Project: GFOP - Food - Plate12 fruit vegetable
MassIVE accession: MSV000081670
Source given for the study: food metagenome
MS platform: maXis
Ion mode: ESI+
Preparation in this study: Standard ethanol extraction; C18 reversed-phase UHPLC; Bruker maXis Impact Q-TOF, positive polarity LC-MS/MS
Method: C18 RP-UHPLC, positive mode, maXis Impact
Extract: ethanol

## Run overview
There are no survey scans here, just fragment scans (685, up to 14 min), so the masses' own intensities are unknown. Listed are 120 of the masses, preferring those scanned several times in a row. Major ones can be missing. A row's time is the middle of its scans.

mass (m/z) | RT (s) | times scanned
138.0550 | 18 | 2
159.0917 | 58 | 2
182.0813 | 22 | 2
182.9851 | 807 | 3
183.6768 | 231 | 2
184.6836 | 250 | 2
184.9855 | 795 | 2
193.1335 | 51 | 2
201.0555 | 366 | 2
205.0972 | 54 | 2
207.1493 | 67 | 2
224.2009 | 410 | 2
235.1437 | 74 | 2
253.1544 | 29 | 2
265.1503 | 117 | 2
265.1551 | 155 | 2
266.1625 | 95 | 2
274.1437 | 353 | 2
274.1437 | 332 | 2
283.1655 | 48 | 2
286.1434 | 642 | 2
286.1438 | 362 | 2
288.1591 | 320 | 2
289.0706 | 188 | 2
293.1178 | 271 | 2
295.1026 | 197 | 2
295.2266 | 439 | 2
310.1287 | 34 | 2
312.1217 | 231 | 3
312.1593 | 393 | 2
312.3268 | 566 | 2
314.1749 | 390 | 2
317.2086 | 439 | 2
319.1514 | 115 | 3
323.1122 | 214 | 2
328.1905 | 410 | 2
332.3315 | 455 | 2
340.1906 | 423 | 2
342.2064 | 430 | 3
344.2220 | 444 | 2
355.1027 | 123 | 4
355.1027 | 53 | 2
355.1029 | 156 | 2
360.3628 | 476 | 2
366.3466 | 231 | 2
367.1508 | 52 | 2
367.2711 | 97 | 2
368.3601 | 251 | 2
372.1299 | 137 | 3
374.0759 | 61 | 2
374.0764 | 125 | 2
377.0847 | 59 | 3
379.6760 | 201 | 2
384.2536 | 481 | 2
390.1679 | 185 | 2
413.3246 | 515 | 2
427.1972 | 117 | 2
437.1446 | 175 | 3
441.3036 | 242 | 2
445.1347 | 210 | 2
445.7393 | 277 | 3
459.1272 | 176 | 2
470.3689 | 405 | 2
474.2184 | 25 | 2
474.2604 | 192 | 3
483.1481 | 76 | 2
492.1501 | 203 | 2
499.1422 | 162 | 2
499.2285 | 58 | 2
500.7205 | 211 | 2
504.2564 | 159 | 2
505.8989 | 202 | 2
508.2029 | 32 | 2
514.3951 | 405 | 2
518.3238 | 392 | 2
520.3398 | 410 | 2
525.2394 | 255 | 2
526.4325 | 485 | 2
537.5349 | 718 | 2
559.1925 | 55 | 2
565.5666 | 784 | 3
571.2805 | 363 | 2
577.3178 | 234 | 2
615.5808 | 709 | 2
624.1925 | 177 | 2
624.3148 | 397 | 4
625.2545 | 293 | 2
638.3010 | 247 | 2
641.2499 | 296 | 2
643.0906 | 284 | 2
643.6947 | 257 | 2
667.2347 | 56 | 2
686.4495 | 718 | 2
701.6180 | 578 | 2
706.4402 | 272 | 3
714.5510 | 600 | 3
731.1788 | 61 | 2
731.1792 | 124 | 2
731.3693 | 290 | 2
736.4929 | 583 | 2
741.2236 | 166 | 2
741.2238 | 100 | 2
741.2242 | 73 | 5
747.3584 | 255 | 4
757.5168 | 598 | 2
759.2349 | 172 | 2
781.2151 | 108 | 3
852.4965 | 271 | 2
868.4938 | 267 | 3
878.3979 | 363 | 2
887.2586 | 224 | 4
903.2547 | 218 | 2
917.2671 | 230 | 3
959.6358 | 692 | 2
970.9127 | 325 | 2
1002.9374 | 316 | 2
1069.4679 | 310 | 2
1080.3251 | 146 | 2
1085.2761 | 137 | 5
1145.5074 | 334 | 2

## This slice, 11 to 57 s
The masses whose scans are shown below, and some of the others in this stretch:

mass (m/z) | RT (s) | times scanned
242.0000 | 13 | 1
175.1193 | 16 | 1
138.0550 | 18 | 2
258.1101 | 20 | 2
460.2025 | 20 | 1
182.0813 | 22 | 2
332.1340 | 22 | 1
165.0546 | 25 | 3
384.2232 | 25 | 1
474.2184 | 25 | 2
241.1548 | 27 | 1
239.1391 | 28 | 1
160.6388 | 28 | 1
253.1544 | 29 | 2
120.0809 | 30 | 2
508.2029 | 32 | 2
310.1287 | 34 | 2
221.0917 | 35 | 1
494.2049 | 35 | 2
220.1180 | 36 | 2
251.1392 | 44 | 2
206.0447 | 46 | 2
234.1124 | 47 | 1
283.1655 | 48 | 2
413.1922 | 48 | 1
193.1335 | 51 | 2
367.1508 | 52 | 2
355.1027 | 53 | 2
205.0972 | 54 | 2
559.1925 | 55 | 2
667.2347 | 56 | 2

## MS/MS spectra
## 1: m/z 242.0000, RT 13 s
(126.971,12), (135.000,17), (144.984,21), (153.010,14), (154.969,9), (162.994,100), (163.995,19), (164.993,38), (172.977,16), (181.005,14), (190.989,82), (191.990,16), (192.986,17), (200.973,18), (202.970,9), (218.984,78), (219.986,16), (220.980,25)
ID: Reads as inorganic or metal-containing ion. This scan alone may not settle the call.

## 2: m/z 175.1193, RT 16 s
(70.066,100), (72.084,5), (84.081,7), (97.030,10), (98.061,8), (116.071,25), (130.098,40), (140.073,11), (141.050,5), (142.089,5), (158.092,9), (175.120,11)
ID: [M+H]+ of C6H14N4O2, probably Arginine, NC(N)=NCCCC(N)C(=O)O.

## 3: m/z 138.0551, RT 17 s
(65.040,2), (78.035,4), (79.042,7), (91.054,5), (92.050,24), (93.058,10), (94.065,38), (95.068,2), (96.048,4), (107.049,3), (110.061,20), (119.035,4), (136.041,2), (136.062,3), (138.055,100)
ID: Composition C7H8NO2+; not identified further. Likely class: Pyridines and derivatives.
Peak assignments: 78.035 C5H4N+ loss of C2H4O2 | 79.042 C5H5N+• | 92.050 C6H6N+ loss of CH2O2 | 93.058 C6H7N+• | 94.065 C6H8N+ loss of CO2 | 110.061 C6H8NO+ loss of CO | 138.055 precursor

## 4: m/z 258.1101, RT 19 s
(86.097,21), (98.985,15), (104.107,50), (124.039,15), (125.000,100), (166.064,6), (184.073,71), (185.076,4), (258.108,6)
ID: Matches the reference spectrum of Glycero-3-phosphocholine. Formula C8H20NO6P, ion [M+H]+, structure C[N+](C)(C)CCOP(=O)([O-])OCC(O)CO. Compound class: Glycerophospholipids.
Peak assignments: 86.097 C5H12N+ | 98.985 H4O4P+ | 104.107 C5H14NO+ choline | 125.000 C2H6O4P+ | 184.073 C5H15NO4P+ phosphocholine head group | 258.108 precursor

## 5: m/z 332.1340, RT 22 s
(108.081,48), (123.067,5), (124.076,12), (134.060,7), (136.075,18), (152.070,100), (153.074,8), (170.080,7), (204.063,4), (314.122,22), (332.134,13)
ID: [M+H]+ of C14H21NO8; a weak lead is Pyridoxine + O-Hex, Cc1ncc(COC2OC(CO)C(O)C(O)C2O)c(CO)c1O or something close to it. Likely class: Pyridines and derivatives.
Peak assignments: 108.081 C7H10N+ | 124.076 C7H10NO+ | 134.060 C8H8NO+ | 136.075 C8H10NO+ | 152.070 C8H10NO2+ | 170.080 C8H12NO3+ | 314.122 C14H20NO7+ loss of H2O | 332.134 precursor
Ranked candidates for C14H21NO8 [M+H]+: Pyridoxine + O-Hex, Cc1ncc(COC2OC(CO)C(O)C(O)C2O)c(CO)c1O, p=0.24 | Cc1ncc(COCC2OC(O)C(O)C(O)C2O)c(CO)c1O, p=0.06 | Cc1ncc(COC2(CO)OC(CO)C(O)C2O)c(CO)c1O, p=0.04 | none of these, p=0.66

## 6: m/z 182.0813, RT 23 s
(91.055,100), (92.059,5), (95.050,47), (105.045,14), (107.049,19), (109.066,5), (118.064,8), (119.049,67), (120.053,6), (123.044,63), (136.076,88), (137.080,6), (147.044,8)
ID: Neutral formula C9H11NO3 ([M+H]+); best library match Tyrosine, SMILES NC(Cc1ccc(O)cc1)C(=O)O. Class: Organic acids and derivatives > Carboxylic acids and derivatives.
Peak assignments: 91.055 C7H7+ benzyl/tropylium | 95.050 C6H7O+ (*c1ccc(O)cc1) | 107.049 C7H7O+ hydroxybenzyl | 109.066 C7H9O+ (*Cc1ccc(O)cc1) | 118.064 C8H8N+ loss of CH2O2 + H2O | 119.049 C8H7O+ loss of CH5NO2 | 123.044 C7H7O2+ loss of C2H5NO | 136.076 C8H10NO+ tyrosine immonium | 147.044 C9H7O2+ loss of H2O + NH3

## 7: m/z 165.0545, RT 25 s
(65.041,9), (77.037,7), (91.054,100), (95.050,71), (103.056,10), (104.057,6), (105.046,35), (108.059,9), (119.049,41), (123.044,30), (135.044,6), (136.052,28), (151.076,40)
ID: Comes out with scan 6, and the two masses fit one molecule, C9H11NO3, as [M+H]+ there and [M+H-NH3]+ here. So this ion is probably C9H9O3+.
Peak assignments: 91.054 C7H7+ loss of C2H2O3 | 95.050 C6H7O+ loss of C3H2O2 | 119.049 C8H7O+ loss of CH2O2 | 123.044 C7H7O2+ loss of C2H2O | 135.044 C8H7O2+ loss of CH2O | 136.052 C8H8O2+•

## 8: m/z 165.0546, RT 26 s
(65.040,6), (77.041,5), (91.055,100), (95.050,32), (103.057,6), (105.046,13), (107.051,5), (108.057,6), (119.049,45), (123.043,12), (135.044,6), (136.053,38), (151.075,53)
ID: Comes out with scan 6, and the two masses fit one molecule, C9H11NO3, as [M+H]+ there and [M+H-NH3]+ here. So this ion is probably C9H9O3+.
Peak assignments: 91.055 C7H7+ loss of C2H2O3 | 95.050 C6H7O+ loss of C3H2O2 | 119.049 C8H7O+ loss of CH2O2 | 135.044 C8H7O2+ loss of CH2O | 136.053 C8H8O2+•

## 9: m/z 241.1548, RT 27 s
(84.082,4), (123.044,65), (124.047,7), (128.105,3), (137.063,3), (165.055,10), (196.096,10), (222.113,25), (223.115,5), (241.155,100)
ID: Composition C12H21N2O3+; not identified further. This scan alone may not settle the call.
Peak assignments: 123.044 C7H7O2+ | 196.096 C10H14NO3+ loss of C2H7N | 241.155 precursor

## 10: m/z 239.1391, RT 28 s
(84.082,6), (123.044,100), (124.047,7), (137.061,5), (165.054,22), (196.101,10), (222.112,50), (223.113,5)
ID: Tentatively N-(3-aminopropyl)-3-(3,4-dihydroxyphenyl)propanimidic acid, NCCCNC(=O)CCc1ccc(O)c(O)c1 (C12H18N2O3, [M+H]+). Likely class: Phenols.
Peak assignments: 123.044 C7H7O2+ | 165.054 C9H9O3+ loss of C3H10N2 | 222.112 C12H16NO3+ loss of NH3
Ranked candidates for C12H18N2O3 [M+H]+: N-(3-aminopropyl)-3-(3,4-dihydroxyphenyl)propanimidic acid, NCCCNC(=O)CCc1ccc(O)c(O)c1, p=0.69 | none of these, p=0.31

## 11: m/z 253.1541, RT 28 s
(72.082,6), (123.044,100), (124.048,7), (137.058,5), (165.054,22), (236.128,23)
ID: [M+H]+ of C13H20N2O3, probably N-(4-aminobutyl)-3-(3,4-dihydroxyphenyl)propanimidic acid, NCCCCNC(=O)CCc1ccc(O)c(O)c1. Likely class: Phenols.
Peak assignments: 123.044 C7H7O2+ (*Cc1ccc(O)c(O)c1) | 165.054 C9H9O3+ (*C(=O)CCc1ccc(O)c(O)c1) | 236.128 C13H18NO3+ loss of NH3
Ranked candidates for C13H20N2O3 [M+H]+: N-(4-aminobutyl)-3-(3,4-dihydroxyphenyl)propanimidic acid, NCCCCNC(=O)CCc1ccc(O)c(O)c1, p=0.73 | none of these, p=0.27

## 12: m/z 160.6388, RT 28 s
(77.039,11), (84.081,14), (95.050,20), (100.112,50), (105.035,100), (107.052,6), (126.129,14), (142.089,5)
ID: No confident formula. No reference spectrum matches.

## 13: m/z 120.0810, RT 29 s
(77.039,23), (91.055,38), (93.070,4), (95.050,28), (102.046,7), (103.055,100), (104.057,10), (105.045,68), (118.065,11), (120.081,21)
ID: Composition C8H10N+; not identified further. May be an in-source fragment.
Peak assignments: 77.039 C6H5+ loss of C2H5N | 91.055 C7H7+ loss of CH3N | 93.070 C7H9+ loss of HCN | 103.055 C8H7+ loss of NH3 | 120.081 precursor

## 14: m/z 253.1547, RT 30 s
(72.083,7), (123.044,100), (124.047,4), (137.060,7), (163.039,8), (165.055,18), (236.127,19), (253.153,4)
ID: Best ion formula, uncertain: C13H21N2O3+. The call may need more than this one scan.
Peak assignments: 123.044 C7H7O2+ | 137.060 C8H9O2+ | 165.055 C9H9O3+ loss of C4H12N2 | 253.153 precursor
Ranked candidates for C13H20N2O3 [M+H]+: N-(4-aminobutyl)-3-(3,4-dihydroxyphenyl)propanimidic acid, NCCCCNC(=O)CCc1ccc(O)c(O)c1, p=0.51 | none of these, p=0.49

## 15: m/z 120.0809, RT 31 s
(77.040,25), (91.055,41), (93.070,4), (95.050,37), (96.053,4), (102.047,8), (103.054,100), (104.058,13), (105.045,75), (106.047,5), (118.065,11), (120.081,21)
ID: Composition C8H10N+; not identified further. May be an in-source fragment.

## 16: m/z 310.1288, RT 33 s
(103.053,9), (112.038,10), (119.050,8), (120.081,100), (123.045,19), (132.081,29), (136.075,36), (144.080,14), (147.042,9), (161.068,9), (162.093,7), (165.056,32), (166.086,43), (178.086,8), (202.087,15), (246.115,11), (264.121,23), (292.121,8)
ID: Composition C15H20NO6+; not identified further. Likely class: Carboxylic acids and derivatives.
Peak assignments: 119.050 C8H7O+ | 120.081 C8H10N+ | 123.045 C7H7O2+ | 132.081 C9H10N+ | 136.075 C8H10NO+ | 144.080 C10H10N+ | 165.056 C9H9O3+ | 166.086 C9H12NO2+ | 178.086 C10H12NO2+ | 202.087 C12H12NO2+
Ranked candidates for C15H21NO7 [M+H-H2O]+: O=CC(NC(Cc1ccccc1)C(=O)O)C(O)C(O)C(O)CO, p=0.27 | none of these, p=0.73

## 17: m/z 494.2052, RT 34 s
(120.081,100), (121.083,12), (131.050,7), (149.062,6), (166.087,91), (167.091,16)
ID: Small ions: 166.087 C9H12NO2+, 120.081 C8H10N+. No confident formula. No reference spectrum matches.

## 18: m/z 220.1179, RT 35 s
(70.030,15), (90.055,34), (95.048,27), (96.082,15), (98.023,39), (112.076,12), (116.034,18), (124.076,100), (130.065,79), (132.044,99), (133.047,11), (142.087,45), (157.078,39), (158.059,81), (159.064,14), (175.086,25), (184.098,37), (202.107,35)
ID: [M+H]+ of C9H17NO5, probably pantothenic acid, CC(C)(CO)C(O)C(=O)NCCC(=O)O. Likely class: Organooxygen compounds. This scan alone may not settle the call.
Peak assignments: 70.030 C3H4NO+ | 90.055 C3H8NO2+ | 96.082 C6H10N+ | 98.023 C4H4NO2+ | 112.076 C6H10NO+ | 116.034 C4H6NO3+ (*C(=O)NCCC(=O)O) | 124.076 C7H10NO+ | 130.065 C9H8N+ | 132.044 C8H6NO+ | 142.087 C7H12NO2+ loss of C2H6O3 | 202.107 C9H16NO4+ loss of H2O
Ranked candidates for C9H17NO5 [M+H]+: pantothenic acid, CC(C)(CO)C(O)C(=O)NCCC(=O)O, p=0.88 | none of these, p=0.12

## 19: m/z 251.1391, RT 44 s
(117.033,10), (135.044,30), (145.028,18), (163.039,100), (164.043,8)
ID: [M+H]+ of C13H18N2O3, probably Caffeoyl putrescin, NCCCCNC(=O)C=Cc1ccc(O)c(O)c1. Likely class: Cinnamic acids and derivatives.
Peak assignments: 117.033 C8H5O+ | 135.044 C8H7O2+ (*C=Cc1ccc(O)c(O)c1) | 163.039 C9H7O3+ caffeoyl acylium
Ranked candidates for C13H18N2O3 [M+H]+: Caffeoyl putrescin, NCCCCNC(=O)C=Cc1ccc(O)c(O)c1, p=0.88 | none of these, p=0.12

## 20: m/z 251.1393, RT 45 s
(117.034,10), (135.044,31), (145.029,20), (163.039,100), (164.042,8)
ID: [M+H]+ of C13H18N2O3, probably Caffeoyl putrescin, NCCCCNC(=O)C=Cc1ccc(O)c(O)c1. Likely class: Cinnamic acids and derivatives.
Peak assignments: 117.034 C8H5O+ | 135.044 C8H7O2+ (*C=Cc1ccc(O)c(O)c1) | 163.039 C9H7O3+ caffeoyl acylium
Ranked candidates for C13H18N2O3 [M+H]+: Caffeoyl putrescin, NCCCCNC(=O)C=Cc1ccc(O)c(O)c1, p=0.88 | none of these, p=0.12

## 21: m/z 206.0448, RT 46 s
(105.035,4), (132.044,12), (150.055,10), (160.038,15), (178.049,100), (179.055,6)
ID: Tentatively xanthurenic acid, O=C(O)c1cc(O)c2cccc(O)c2n1 (C10H7NO4, [M+H]+). Likely class: Quinolines and derivatives.
Peak assignments: 132.044 C8H6NO+ loss of C2H2O3 | 150.055 C8H8NO2+ loss of C2O2 | 178.049 C9H8NO3+ loss of CO
Ranked candidates for C10H7NO4 [M+H]+: xanthurenic acid, O=C(O)c1cc(O)c2cccc(O)c2n1, p=0.66 | 6-hydroxykynurenic acid, O=C(O)c1cc(=O)c2cc(O)ccc2[nH]1, p=0.04 | none of these, p=0.30

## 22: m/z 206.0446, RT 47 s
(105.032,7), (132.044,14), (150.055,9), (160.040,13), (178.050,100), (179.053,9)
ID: Tentatively xanthurenic acid, O=C(O)c1cc(O)c2cccc(O)c2n1 (C10H7NO4, [M+H]+). Likely class: Quinolines and derivatives.
Peak assignments: 132.044 C8H6NO+ loss of C2H2O3 | 150.055 C8H8NO2+ loss of C2O2 | 160.040 C9H6NO2+ loss of CH2O2 | 178.050 C9H8NO3+ loss of CO
Ranked candidates for C10H7NO4 [M+H]+: xanthurenic acid, O=C(O)c1cc(O)c2cccc(O)c2n1, p=0.66 | 6-hydroxykynurenic acid, O=C(O)c1cc(=O)c2cc(O)ccc2[nH]1, p=0.04 | none of these, p=0.30

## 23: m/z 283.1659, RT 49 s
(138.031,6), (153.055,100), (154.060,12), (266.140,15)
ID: Likely formula C14H22N2O4 ([M+H]+, ion C14H23N2O4+). Likely class: Phenols.
Peak assignments: 153.055 C8H9O3+ | 266.140 C14H20NO4+ loss of NH3
Ranked candidates for C14H22N2O4 [M+H]+: COc1c(O)ccc(CCC(=O)NCCCCN)c1O (in silico), p=0.14 | none of these, p=0.86

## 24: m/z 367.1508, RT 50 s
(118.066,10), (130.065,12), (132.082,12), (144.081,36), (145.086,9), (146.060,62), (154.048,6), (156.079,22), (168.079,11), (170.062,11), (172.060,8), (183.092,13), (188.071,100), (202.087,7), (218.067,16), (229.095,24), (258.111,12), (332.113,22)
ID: [M+H]+ of C17H22N2O7, probably 1-beta-D-Glucopyranosyl-L-tryptophan, NC(Cc1cn(C2OC(CO)C(O)C(O)C2O)c2ccccc12)C(=O)O. Likely class: Nucleoside and nucleotide analogues.
Peak assignments: 130.065 C9H8N+ indolylmethyl (quinolinium) | 132.082 C9H10N+ | 144.081 C10H10N+ | 146.060 C9H8NO+ | 172.060 C7H10NO4+ | 183.092 C12H11N2+ | 188.071 C11H10NO2+ | 202.087 C12H12NO2+ | 218.067 C8H12NO6+ | 229.095 C10H15NO5+• | 332.113 C17H18NO6+ loss of H2O + NH3
Ranked candidates for C17H22N2O7 [M+H]+: 1-beta-D-Glucopyranosyl-L-tryptophan, NC(Cc1cn(C2OC(CO)C(O)C(O)C2O)c2ccccc12)C(=O)O, p=0.71 | Tryptophan 2-C-mannoside, NC(Cc1c(C2OC(CO)C(O)C(O)C2O)[nH]c2ccccc12)C(=O)O, p=0.09 | none of these, p=0.20

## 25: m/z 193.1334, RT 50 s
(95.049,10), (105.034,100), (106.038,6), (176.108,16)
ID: Best ion formula, uncertain: C11H17N2O+. The call may need more than this one scan.
Peak assignments: 95.049 C6H7O+ loss of C5H10N2 | 105.034 C7H5O+ loss of C4H12N2 | 176.108 C11H14NO+ loss of NH3
Ranked candidates for C11H16N2O [M+H]+: Aminobutyl benzamide, NCCCCNC(=O)c1ccccc1, p=0.15 | none of these, p=0.85

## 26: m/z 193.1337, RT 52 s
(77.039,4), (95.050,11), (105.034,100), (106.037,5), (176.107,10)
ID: Likely formula C11H16N2O ([M+H]+, ion C11H17N2O+). Likely class: Benzene and substituted derivatives.
Peak assignments: 77.039 C6H5+ | 95.050 C6H7O+ loss of C5H10N2 | 105.034 C7H5O+ loss of C4H12N2 | 176.107 C11H14NO+ loss of NH3
Ranked candidates for C11H16N2O [M+H]+: Aminobutyl benzamide, NCCCCNC(=O)c1ccccc1, p=0.28 | none of these, p=0.72

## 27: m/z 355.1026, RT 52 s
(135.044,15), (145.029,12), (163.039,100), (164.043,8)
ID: Putatively Chlorogenic Acid (C16H18O9, [M+H]+): O=C(C=Cc1ccc(O)c(O)c1)OC1CC(O)(C(=O)O)CC(O)C1O The spectrum does not separate it from Cryptochlorogenic acid (O=C(C=Cc1ccc(O)c(O)c1)OC1C(O)CC(O)(C(=O)O)CC1O). (Organic oxygen compounds / Organooxygen compounds).
Peak assignments: 135.044 C8H7O2+ | 145.029 C9H5O2+ | 163.039 C9H7O3+

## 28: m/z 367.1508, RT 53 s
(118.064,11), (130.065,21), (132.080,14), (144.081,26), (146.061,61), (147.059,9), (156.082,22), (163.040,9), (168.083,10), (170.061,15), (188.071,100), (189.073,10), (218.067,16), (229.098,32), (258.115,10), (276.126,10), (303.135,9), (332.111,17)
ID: [M+H]+ of C17H22N2O7, probably 1-beta-D-Glucopyranosyl-L-tryptophan, NC(Cc1cn(C2OC(CO)C(O)C(O)C2O)c2ccccc12)C(=O)O. Likely class: Nucleoside and nucleotide analogues.
Peak assignments: 130.065 C9H8N+ indolylmethyl (quinolinium) | 132.080 C9H10N+ | 144.081 C10H10N+ | 146.061 C9H8NO+ | 170.061 C11H8NO+ | 188.071 C11H10NO2+ | 218.067 C8H12NO6+ | 229.098 C13H13N2O2+ | 303.135 C16H19N2O4+ loss of CH2O2 + H2O
Ranked candidates for C17H22N2O7 [M+H]+: 1-beta-D-Glucopyranosyl-L-tryptophan, NC(Cc1cn(C2OC(CO)C(O)C(O)C2O)c2ccccc12)C(=O)O, p=0.71 | Tryptophan 2-C-mannoside, NC(Cc1c(C2OC(CO)C(O)C(O)C2O)[nH]c2ccccc12)C(=O)O, p=0.09 | none of these, p=0.20

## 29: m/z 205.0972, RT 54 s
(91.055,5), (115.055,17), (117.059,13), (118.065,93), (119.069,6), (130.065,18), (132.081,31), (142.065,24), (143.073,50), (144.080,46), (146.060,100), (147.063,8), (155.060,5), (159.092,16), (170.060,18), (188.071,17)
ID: Level 2: Tryptophan | C11H12N2O2 | [M+H]+ | NC(Cc1c[nH]c2ccccc12)C(=O)O. Compound class: Organoheterocyclic compounds / Indoles and derivatives.
Peak assignments: 91.055 C7H7+ | 115.055 C9H7+ loss of C2H6N2O2 | 118.065 C8H8N+ (*c1c[nH]c2ccccc12) | 130.065 C9H8N+ indolylmethyl (quinolinium) | 132.081 C9H10N+ (*Cc1c[nH]c2ccccc12) | 142.065 C10H8N+ loss of CH5NO2 | 143.073 C10H9N+• | 144.080 C10H10N+ loss of CH3NO2 | 146.060 C9H8NO+ loss of C2H5NO | 159.092 C10H11N2+ tryptophan immonium | 170.060 C11H8NO+ loss of H2O + NH3 | 188.071 C11H10NO2+ loss of NH3

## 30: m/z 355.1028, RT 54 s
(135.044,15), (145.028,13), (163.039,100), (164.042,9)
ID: Level 2: Chlorogenic Acid | C16H18O9 | [M+H]+ | O=C(C=Cc1ccc(O)c(O)c1)OC1CC(O)(C(=O)O)CC(O)C1O Alternative with the same formula: Cryptochlorogenic acid (O=C(C=Cc1ccc(O)c(O)c1)OC1C(O)CC(O)(C(=O)O)CC1O). Class: Organic oxygen compounds > Organooxygen compounds.
Peak assignments: 135.044 C8H7O2+ | 145.028 C9H5O2+ | 163.039 C9H7O3+

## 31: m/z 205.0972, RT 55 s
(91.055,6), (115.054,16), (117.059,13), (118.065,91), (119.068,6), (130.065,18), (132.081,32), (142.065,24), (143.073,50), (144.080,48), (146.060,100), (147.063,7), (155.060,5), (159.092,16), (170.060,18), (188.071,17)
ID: Level 2: Tryptophan | C11H12N2O2 | [M+H]+ | C(=O)(O)C(N)Cc1c[nH]c2ccccc12. Compound class: Indoles and derivatives.
Peak assignments: 91.055 C7H7+ | 115.054 C9H7+ loss of C2H6N2O2 | 118.065 C8H8N+ (*c1c[nH]c2ccccc12) | 130.065 C9H8N+ indolylmethyl (quinolinium) | 132.081 C9H10N+ (*Cc1c[nH]c2ccccc12) | 142.065 C10H8N+ loss of CH5NO2 | 143.073 C10H9N+• | 144.080 C10H10N+ loss of CH3NO2 | 146.060 C9H8NO+ loss of C2H5NO | 159.092 C10H11N2+ tryptophan immonium | 170.060 C11H8NO+ loss of H2O + NH3 | 188.071 C11H10NO2+ loss of NH3

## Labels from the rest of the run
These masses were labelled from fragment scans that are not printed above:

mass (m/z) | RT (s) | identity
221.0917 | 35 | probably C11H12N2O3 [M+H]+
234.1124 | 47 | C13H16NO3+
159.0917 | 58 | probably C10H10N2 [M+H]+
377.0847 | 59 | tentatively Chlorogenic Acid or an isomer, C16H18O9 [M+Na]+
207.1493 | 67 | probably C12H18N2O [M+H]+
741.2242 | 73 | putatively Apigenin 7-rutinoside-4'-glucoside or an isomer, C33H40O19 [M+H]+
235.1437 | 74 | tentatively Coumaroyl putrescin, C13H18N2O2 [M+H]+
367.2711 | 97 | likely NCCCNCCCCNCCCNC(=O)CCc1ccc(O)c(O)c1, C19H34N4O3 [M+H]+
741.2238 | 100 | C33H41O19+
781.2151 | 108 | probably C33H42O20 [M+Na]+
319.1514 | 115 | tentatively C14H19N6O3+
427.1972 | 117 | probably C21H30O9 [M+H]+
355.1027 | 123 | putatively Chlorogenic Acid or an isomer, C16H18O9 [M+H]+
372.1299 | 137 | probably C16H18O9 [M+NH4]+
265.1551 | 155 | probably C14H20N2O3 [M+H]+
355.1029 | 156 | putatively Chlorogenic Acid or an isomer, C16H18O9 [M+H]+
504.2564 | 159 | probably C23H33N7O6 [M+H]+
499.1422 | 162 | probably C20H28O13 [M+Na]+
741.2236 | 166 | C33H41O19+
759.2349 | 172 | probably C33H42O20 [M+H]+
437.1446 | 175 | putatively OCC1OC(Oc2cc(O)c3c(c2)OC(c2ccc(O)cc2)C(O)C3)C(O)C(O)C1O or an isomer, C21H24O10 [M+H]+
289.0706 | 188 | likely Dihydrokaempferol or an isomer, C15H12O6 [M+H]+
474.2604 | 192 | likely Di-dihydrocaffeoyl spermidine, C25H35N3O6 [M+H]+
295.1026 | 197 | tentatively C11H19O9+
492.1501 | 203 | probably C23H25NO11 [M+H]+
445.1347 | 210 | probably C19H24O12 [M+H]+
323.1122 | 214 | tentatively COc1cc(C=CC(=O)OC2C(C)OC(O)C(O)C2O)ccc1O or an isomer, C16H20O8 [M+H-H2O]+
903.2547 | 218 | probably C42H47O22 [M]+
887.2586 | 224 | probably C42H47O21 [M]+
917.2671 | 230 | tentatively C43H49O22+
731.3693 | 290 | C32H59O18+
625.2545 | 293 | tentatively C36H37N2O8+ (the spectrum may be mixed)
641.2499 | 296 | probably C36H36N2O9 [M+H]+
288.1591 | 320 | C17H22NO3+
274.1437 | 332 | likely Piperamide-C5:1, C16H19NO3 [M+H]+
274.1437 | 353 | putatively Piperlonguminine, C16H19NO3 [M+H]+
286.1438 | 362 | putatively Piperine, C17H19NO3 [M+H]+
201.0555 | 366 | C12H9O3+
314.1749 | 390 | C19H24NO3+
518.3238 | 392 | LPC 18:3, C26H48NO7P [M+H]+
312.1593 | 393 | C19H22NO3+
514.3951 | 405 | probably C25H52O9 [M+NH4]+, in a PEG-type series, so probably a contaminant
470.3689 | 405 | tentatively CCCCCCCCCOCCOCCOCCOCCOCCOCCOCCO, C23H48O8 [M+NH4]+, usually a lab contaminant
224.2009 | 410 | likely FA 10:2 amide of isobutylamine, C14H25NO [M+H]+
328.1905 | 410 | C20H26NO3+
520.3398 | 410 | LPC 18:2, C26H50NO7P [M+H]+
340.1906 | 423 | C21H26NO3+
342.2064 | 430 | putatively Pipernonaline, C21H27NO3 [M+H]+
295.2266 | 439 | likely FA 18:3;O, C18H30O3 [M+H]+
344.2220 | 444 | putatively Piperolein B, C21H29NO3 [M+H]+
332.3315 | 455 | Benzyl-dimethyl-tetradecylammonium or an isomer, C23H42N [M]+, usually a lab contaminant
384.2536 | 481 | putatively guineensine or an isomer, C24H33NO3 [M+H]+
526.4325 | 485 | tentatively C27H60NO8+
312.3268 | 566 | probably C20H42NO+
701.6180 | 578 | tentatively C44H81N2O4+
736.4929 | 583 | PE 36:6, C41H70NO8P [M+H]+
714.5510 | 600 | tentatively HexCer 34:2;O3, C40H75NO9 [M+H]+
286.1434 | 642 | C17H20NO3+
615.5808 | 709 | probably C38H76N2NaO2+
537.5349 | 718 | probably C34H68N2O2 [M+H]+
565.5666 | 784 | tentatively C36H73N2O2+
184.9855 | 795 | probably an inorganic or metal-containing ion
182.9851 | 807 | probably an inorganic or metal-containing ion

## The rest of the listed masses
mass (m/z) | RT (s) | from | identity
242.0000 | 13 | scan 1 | probably an inorganic or metal-containing ion
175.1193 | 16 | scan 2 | likely Arginine, C6H14N4O2 [M+H]+
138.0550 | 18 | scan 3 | C7H8NO2+
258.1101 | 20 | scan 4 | putatively Glycero-3-phosphocholine, C8H20NO6P [M+H]+
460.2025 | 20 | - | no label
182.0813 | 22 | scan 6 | putatively Tyrosine, C9H11NO3 [M+H]+
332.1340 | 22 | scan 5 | tentatively Pyridoxine + O-Hex or an isomer, C14H21NO8 [M+H]+
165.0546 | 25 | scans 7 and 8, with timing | probably [M+H-NH3]+ of the molecule that gives 182.0813 (putatively Tyrosine)
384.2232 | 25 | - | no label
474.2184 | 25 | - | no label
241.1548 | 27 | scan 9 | probably C12H21N2O3+
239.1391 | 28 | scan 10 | tentatively N-(3-aminopropyl)-3-(3,4-dihydroxyphenyl)propanimidic acid, C12H18N2O3 [M+H]+
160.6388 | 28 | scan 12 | no label
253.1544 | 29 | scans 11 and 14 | likely N-(4-aminobutyl)-3-(3,4-dihydroxyphenyl)propanimidic acid, C13H20N2O3 [M+H]+
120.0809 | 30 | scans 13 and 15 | probably C8H10N+
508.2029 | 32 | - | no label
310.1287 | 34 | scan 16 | C15H20NO6+
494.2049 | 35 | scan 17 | no label
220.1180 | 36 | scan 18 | likely pantothenic acid, C9H17NO5 [M+H]+
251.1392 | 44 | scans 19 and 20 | likely Caffeoyl putrescin, C13H18N2O3 [M+H]+
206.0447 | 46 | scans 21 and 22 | tentatively xanthurenic acid, C10H7NO4 [M+H]+
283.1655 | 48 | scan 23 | probably C14H22N2O4 [M+H]+
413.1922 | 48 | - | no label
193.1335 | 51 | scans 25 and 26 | probably C11H16N2O [M+H]+
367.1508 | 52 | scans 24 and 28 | likely 1-beta-D-Glucopyranosyl-L-tryptophan, C17H22N2O7 [M+H]+
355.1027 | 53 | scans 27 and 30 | putatively Chlorogenic Acid or an isomer, C16H18O9 [M+H]+
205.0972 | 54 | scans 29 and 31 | putatively Tryptophan, C11H12N2O2 [M+H]+
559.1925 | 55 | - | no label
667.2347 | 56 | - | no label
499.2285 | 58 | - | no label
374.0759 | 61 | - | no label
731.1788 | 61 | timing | probably [2M+Na]+ of the molecule that gives 377.0847 (tentatively Chlorogenic Acid or an isomer)
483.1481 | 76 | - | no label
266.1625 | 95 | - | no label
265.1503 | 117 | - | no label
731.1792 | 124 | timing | probably [2M+Na]+ of the molecule that gives 355.1027 (putatively Chlorogenic Acid or an isomer)
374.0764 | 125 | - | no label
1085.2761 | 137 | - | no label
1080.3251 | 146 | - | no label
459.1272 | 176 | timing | probably [M+Na]+ of the molecule that gives 437.1446 (C21H24O10)
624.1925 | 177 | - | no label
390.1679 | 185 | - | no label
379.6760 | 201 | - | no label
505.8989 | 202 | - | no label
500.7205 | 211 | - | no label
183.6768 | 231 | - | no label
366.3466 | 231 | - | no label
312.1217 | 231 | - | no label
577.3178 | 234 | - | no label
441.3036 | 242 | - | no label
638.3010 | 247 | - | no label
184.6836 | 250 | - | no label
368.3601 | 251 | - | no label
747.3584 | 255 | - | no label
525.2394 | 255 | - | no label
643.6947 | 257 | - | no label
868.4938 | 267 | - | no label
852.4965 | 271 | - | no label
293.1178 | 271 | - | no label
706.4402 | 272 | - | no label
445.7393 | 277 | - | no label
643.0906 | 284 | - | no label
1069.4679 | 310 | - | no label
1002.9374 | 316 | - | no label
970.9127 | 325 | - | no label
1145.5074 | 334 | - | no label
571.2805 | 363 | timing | probably [2M+H]+ of the molecule that gives 286.1438 (putatively Piperine)
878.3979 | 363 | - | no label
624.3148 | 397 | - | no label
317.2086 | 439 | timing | probably [M+Na]+ of the molecule that gives 295.2266 (likely FA 18:3;O)
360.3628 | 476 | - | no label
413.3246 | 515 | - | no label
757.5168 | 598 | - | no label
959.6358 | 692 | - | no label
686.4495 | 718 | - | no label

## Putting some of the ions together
- At 22 s, 2 masses probably come from one molecule, putatively Tyrosine (C9H11NO3): 182.0813 [M+H]+ and 165.0546 [M+H-NH3]+.
- At 59 s, 2 masses probably come from one molecule, tentatively Chlorogenic Acid or an isomer (C16H18O9): 377.0847 [M+Na]+ and 731.1788 [2M+Na]+.
- At 123 s, 2 masses probably come from one molecule, putatively Chlorogenic Acid or an isomer (C16H18O9): 355.1027 [M+H]+ and 731.1792 [2M+Na]+.
- At 175 s, 2 masses probably come from one molecule, putatively OCC1OC(Oc2cc(O)c3c(c2)OC(c2ccc(O)cc2)C(O)C3)C(O)C(O)C1O or an isomer (C21H24O10): 437.1446 [M+H]+ and 459.1272 [M+Na]+.
- At 362 s, 2 masses probably come from one molecule, putatively Piperine (C17H19NO3): 286.1438 [M+H]+ and 571.2805 [2M+H]+.
- At 439 s, 2 masses probably come from one molecule, likely FA 18:3;O (C18H30O3): 295.2266 [M+H]+ and 317.2086 [M+Na]+.